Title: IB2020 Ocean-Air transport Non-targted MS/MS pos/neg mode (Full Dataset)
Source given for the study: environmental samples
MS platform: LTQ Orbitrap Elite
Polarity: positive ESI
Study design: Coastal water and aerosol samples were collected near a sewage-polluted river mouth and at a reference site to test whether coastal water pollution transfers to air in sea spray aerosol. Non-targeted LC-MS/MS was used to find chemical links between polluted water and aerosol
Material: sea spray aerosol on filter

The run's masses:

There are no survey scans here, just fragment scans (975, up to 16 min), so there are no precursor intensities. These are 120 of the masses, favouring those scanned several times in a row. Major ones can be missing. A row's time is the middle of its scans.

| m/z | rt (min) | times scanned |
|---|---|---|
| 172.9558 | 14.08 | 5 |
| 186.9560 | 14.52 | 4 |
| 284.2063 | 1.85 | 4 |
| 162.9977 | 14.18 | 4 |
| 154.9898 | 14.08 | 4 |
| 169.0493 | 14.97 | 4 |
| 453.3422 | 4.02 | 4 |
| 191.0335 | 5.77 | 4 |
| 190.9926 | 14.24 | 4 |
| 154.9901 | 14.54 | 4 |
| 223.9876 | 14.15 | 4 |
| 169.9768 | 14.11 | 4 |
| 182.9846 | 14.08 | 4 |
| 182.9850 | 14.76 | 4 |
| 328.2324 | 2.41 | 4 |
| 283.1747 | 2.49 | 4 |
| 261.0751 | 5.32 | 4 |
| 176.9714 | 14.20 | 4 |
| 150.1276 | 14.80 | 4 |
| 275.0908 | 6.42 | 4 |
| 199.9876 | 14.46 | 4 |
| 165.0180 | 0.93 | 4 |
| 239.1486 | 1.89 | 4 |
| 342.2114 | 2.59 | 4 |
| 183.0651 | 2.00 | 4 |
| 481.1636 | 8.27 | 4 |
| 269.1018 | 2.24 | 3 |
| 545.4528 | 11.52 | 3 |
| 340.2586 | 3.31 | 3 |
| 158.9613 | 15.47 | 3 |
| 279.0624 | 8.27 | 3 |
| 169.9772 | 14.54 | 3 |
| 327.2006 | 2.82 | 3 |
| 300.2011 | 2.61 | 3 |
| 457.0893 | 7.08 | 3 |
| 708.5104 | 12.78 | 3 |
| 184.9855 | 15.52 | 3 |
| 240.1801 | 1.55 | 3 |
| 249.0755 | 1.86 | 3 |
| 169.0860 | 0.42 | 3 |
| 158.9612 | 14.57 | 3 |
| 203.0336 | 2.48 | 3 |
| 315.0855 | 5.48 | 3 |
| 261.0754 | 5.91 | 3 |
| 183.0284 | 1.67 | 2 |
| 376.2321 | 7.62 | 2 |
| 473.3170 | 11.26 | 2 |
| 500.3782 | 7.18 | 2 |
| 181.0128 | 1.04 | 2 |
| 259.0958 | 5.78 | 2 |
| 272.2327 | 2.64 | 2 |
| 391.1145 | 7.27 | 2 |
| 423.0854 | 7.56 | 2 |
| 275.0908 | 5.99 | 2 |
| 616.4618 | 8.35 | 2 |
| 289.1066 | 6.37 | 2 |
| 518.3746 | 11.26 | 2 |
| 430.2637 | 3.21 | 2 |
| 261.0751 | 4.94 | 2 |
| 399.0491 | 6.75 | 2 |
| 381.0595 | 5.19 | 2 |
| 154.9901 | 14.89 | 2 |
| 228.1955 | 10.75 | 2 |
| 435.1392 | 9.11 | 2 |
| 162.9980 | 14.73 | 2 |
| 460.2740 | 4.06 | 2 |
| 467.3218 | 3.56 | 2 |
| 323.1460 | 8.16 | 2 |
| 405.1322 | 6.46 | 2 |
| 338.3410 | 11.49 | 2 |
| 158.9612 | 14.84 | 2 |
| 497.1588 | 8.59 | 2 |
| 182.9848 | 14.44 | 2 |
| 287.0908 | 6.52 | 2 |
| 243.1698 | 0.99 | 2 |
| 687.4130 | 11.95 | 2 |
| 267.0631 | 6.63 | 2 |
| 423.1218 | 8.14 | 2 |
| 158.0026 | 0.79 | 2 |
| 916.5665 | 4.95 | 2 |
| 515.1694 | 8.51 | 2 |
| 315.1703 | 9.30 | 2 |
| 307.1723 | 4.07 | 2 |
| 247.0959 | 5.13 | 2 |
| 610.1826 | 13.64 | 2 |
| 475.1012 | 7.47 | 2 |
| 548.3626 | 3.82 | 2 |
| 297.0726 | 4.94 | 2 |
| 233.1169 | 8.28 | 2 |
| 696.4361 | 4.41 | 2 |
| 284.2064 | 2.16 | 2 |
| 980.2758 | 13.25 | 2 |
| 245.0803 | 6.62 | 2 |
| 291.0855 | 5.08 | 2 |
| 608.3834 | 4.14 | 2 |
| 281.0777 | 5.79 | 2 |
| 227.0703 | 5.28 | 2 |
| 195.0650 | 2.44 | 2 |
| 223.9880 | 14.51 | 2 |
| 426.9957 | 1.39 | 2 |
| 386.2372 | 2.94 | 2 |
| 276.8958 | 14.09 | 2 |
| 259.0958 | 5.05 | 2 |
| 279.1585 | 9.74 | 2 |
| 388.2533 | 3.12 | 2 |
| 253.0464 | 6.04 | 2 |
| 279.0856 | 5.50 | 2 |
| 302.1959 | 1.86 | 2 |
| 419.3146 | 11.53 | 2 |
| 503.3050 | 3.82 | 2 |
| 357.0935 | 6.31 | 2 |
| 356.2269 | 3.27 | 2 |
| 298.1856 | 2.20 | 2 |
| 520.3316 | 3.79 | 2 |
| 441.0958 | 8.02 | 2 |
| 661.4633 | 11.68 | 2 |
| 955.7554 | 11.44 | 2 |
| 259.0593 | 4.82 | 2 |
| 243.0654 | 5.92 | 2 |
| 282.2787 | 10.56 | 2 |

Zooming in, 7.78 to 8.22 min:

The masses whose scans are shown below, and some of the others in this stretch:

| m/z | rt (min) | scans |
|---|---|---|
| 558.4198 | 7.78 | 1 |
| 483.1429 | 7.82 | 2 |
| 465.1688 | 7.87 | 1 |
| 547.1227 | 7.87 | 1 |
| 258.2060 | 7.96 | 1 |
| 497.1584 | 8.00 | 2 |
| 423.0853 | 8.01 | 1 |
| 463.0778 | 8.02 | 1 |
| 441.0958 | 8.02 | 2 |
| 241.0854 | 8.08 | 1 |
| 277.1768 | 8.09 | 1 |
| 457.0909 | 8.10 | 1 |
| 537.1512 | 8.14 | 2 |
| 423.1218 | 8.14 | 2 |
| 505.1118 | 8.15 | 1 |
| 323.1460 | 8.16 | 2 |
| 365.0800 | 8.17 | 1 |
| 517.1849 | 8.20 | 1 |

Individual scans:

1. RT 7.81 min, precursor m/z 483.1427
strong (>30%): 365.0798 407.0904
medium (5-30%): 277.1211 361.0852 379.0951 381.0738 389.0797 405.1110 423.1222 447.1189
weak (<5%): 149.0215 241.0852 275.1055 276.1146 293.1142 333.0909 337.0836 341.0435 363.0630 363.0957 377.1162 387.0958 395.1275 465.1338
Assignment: Best ion formula, uncertain: C29H23O7+.
Annotated peaks:
  277.1211 C19H17O2+
  361.0852 C25H13O3+
  365.0798 C24H13O4+
  379.0951 C25H15O4+
  381.0738 C24H13O5+
  405.1110 C27H17O4+ (loss of C2H6O3)
  407.0904 C26H15O5+ (loss of C3H8O2)
  423.1222 C27H19O5+ (loss of C2H4O2)

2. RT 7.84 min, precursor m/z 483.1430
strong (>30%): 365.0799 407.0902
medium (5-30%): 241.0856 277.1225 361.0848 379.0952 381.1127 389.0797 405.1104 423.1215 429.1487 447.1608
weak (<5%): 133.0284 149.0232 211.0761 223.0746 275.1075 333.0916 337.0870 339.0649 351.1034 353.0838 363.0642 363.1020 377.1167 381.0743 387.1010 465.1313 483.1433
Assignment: Best ion formula, uncertain: C29H23O7+.
Annotated peaks:
  241.0856 C15H13O3+
  361.0848 C25H13O3+
  365.0799 C24H13O4+
  379.0952 C25H15O4+
  381.0743 C24H13O5+
  405.1104 C27H17O4+ (loss of C2H6O3)
  407.0902 C26H15O5+ (loss of C3H8O2)
  423.1215 C27H19O5+ (loss of C2H4O2)
  483.1433 C29H23O7+ precursor

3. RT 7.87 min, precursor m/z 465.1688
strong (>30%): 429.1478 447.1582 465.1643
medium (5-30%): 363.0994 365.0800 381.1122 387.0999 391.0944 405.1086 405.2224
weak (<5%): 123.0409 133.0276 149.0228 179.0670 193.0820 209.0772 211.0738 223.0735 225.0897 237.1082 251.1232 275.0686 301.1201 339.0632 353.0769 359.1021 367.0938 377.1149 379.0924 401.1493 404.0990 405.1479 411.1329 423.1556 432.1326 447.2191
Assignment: C30H25O5+; most likely C30H24O5 as [M+H]+. No structure assigned.
Annotated peaks:
  133.0276 C8H5O2+
  363.0994 C25H15O3+
  365.0800 C24H13O4+
  377.1149 C26H17O3+ (loss of C4H8O2)
  381.1122 C25H17O4+ (loss of C5H8O)
  387.0999 C27H15O3+
  391.0944 C26H15O4+ (loss of C4H10O)
  429.1478 C30H21O3+ (loss of 2 H2O)
  447.1582 C30H23O4+ (loss of H2O)
  465.1643 C30H25O5+ precursor

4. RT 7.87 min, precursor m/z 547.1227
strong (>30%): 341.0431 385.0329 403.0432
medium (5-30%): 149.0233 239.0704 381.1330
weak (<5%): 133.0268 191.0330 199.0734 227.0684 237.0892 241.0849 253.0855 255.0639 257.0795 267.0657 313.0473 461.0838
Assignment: Best ion formula, uncertain: C29H23O11+.
Annotated peaks:
  149.0233 C8H5O3+
  239.0704 C15H11O3+

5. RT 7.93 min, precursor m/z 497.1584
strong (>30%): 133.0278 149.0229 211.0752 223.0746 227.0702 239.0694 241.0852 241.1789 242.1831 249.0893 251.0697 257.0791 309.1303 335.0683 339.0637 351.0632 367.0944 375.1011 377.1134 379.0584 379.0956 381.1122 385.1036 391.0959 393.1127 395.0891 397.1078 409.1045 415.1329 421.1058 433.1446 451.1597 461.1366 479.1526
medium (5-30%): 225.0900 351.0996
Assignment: Losses from the precursor: 2 H2O to 461.1366, C6H10O4 to 351.0996.

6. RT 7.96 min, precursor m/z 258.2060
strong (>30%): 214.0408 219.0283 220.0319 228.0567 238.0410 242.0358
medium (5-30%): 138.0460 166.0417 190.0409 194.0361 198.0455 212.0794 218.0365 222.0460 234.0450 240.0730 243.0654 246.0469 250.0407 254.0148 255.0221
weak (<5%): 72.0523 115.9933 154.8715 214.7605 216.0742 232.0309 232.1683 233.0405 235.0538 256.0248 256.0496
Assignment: The ion is C14H28NO3+. This scan alone may not settle the call.

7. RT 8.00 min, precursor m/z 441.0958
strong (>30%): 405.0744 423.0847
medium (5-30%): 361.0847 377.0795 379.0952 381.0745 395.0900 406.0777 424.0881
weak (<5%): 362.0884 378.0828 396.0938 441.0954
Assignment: Losses from the precursor: H2O to 423.0847, 2 H2O to 405.0744, CH2O2 to 395.0900.

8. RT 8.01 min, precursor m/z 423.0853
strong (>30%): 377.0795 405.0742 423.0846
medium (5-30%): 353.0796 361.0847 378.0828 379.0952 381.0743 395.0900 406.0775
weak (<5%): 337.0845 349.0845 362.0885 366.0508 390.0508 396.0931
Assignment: Best ion formula, uncertain: C26H15O6+.
Annotated peaks:
  337.0845 C23H13O3+ (loss of C3H2O3)
  349.0845 C24H13O3+ (loss of C2H2O3)
  353.0796 C23H13O4+ (loss of C3H2O2)
  361.0847 C25H13O3+ (loss of CH2O3)
  377.0795 C25H13O4+ (loss of CH2O2)
  379.0952 C25H15O4+ (loss of CO2)
  381.0743 C24H13O5+ (loss of C2H2O)
  395.0900 C25H15O5+ (loss of CO)
  423.0846 C26H15O6+ precursor

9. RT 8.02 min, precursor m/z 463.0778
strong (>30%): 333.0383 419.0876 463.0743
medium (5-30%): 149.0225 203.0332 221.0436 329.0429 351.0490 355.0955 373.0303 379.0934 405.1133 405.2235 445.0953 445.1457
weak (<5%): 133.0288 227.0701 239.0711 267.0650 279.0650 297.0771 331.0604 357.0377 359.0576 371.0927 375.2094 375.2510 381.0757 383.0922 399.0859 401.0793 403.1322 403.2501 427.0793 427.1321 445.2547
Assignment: Losses from the precursor: CO2 to 419.0876. Tentative formulas, best first: C26H16NaO7+ 0.32.

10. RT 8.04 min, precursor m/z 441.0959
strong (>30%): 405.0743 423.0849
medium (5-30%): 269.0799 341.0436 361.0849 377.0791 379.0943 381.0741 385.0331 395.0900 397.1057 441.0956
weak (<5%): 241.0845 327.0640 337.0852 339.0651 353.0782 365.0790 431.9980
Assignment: Formula only (level 4): ion C26H17O7+; adduct uncertain.
Annotated peaks:
  361.0849 C25H13O3+ (loss of CH4O4)
  365.0790 C24H13O4+ (loss of C2H4O3)
  377.0791 C25H13O4+ (loss of CH2O2 + H2O)
  379.0943 C25H15O4+ (loss of CH2O3)
  381.0741 C24H13O5+ (loss of C2H4O2)
  395.0900 C25H15O5+ (loss of CH2O2)
  397.1057 C25H17O5+ (loss of CO2)
  423.0849 C26H15O6+ (loss of H2O)
  441.0956 C26H17O7+ precursor

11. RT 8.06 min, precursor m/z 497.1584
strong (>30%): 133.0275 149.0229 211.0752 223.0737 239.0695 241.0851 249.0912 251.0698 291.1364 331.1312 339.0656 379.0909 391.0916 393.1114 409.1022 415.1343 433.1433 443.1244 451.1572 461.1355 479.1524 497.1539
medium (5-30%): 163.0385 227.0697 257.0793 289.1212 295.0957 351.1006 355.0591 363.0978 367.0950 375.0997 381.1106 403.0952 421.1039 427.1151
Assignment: Losses from the precursor: 2 H2O to 461.1355, CH2O2 + H2O to 433.1433, C6H10O4 to 351.1006.

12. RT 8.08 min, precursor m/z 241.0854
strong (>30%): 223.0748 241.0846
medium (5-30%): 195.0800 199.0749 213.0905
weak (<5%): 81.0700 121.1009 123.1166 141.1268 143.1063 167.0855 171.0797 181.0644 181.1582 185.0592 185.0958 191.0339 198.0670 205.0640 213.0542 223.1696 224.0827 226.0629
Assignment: The ion is C15H13O3+.
Annotated peaks:
  181.0644 C13H9O+ (loss of C2H4O2)
  185.0958 C13H13O+ (loss of C2O2)
  195.0800 C14H11O+ (loss of CH2O2)
  199.0749 C13H11O2+ (loss of C2H2O)
  205.0640 C15H9O+ (loss of 2 H2O)
  213.0542 C13H9O3+ (loss of C2H4)
  213.0905 C14H13O2+ (loss of CO)
  223.0748 C15H11O2+ (loss of H2O)
  241.0846 C15H13O3+ precursor

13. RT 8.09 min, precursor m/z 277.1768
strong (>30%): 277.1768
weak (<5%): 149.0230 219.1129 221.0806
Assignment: The ion is C15H26NaO3+. This ion alone may not settle the call.

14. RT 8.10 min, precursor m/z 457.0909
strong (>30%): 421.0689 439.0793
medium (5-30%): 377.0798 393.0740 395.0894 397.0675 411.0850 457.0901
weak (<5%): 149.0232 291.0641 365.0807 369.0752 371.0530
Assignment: The ion is C26H17O8+.
Annotated peaks:
  377.0798 C25H13O4+ (loss of CH4O4)
  393.0740 C25H13O5+ (loss of CH2O2 + H2O)
  395.0894 C25H15O5+ (loss of CH2O3)
  411.0850 C25H15O6+ (loss of CH2O2)
  439.0793 C26H15O7+ (loss of H2O)
  457.0901 C26H17O8+ precursor

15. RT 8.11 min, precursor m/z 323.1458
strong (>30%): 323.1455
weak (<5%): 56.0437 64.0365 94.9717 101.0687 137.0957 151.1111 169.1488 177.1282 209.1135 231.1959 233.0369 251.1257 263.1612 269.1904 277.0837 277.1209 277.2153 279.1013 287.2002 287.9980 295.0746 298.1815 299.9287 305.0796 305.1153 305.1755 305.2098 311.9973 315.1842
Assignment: Best ion formula, uncertain: C15H24NaO6+. This scan alone may not settle the call.

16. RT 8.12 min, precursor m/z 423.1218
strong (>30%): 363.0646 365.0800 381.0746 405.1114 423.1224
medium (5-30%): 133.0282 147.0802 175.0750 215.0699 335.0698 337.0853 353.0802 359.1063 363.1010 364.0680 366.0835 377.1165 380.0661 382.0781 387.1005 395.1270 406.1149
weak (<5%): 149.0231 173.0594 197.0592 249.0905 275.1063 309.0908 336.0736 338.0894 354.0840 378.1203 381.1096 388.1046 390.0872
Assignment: The ion is C27H19O5+.
Annotated peaks:
  133.0282 C8H5O2+
  175.0750 C11H11O2+
  215.0699 C13H11O3+
  337.0853 C23H13O3+ (loss of C4H6O2)
  353.0802 C23H13O4+ (loss of C4H6O)
  359.1063 C26H15O2+ (loss of CH2O2 + H2O)
  363.1010 C25H15O3+ (loss of C2H4O2)
  365.0800 C24H13O4+ (loss of C3H6O)
  377.1165 C26H17O3+ (loss of CH2O2)
  381.0746 C24H13O5+ (loss of C3H6)
  387.1005 C27H15O3+ (loss of 2 H2O)
  395.1270 C26H19O4+ (loss of CO)
  405.1114 C27H17O4+ (loss of H2O)
  423.1224 C27H19O5+ precursor

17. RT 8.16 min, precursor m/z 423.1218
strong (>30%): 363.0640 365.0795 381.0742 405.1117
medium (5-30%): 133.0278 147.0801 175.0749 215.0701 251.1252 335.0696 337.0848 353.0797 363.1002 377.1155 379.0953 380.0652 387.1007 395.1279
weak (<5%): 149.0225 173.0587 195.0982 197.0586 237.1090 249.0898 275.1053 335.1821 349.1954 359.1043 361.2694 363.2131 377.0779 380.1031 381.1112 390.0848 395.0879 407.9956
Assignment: The ion is C27H19O5+.
Annotated peaks:
  133.0278 C8H5O2+
  149.0225 C8H5O3+
  173.0587 C11H9O2+
  175.0749 C11H11O2+
  215.0701 C13H11O3+
  249.0898 C17H13O2+
  337.0848 C23H13O3+ (loss of C4H6O2)
  353.0797 C23H13O4+ (loss of C4H6O)
  363.1002 C25H15O3+ (loss of C2H4O2)
  365.0795 C24H13O4+ (loss of C3H6O)
  377.1155 C26H17O3+ (loss of CH2O2)
  379.0953 C25H15O4+ (loss of C2H4O)
  381.0742 C24H13O5+ (loss of C3H6)
  387.1007 C27H15O3+ (loss of 2 H2O)
  395.1279 C26H19O4+ (loss of CO)
  405.1117 C27H17O4+ (loss of H2O)

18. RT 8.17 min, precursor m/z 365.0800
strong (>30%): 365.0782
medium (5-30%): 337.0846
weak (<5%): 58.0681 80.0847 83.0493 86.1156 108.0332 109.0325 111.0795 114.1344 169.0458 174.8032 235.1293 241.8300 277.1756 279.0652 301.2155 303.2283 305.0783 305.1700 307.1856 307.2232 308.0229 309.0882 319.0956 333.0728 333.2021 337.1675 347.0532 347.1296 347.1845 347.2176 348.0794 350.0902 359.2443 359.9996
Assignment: The ion is C24H13O4+. Possibly formed in the source.

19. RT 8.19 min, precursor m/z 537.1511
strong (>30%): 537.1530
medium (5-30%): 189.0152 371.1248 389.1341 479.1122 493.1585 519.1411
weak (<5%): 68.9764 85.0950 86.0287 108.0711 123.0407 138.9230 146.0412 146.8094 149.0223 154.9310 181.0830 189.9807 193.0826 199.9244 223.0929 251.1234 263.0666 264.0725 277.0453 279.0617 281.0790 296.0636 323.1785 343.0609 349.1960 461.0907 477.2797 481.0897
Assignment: Losses from the precursor: H2O to 519.1411. Tentative formulas, best first: C30H26NaO8+ 0.82. Top candidate: [M+Na]+ of C30H26O8. Under C30H26NaO8+: fragment formulas: 519.1411 C30H24NaO7+, 493.1585 C29H26NaO6+, 481.0897 C26H18NaO8+, 389.1341 C22H22NaO5+, 371.1248 C22H20NaO4+, 323.1785 C25H23+, 281.0790 C17H13O4+, 279.0617 C15H12NaO4+, 277.0453 C15H10NaO4+, 263.0666 C15H12NaO3+, 223.0929 C10H16NaO4+, 193.0826 C9H14NaO3+, 189.0152 C8H6NaO4+, 181.0830 C8H14NaO3+, 149.0223 C8H5O3+, 123.0407 C5H8NaO2+.

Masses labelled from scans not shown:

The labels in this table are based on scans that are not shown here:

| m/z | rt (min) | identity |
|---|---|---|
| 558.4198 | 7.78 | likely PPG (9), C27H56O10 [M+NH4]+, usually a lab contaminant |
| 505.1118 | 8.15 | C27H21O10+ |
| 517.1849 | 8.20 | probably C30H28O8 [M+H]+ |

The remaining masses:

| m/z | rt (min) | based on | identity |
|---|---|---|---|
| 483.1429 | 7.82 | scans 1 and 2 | tentatively C29H23O7+ |
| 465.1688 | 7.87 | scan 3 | probably C30H24O5 [M+H]+ |
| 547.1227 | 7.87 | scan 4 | tentatively C29H23O11+ |
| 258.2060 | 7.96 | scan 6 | probably C14H28NO3+ |
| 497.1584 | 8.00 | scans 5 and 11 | not assigned |
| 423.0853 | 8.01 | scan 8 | tentatively C26H15O6+ |
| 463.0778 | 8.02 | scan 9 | not assigned |
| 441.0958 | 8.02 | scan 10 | C26H17O7+ |
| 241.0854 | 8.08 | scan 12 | C15H13O3+ |
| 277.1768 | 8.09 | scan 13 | probably C15H26NaO3+ |
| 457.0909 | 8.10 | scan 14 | C26H17O8+ |
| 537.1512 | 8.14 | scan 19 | not assigned |
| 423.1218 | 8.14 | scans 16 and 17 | C27H19O5+ |
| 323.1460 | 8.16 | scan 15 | tentatively C15H24NaO6+ |
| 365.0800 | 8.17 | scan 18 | probably C24H13O4+ |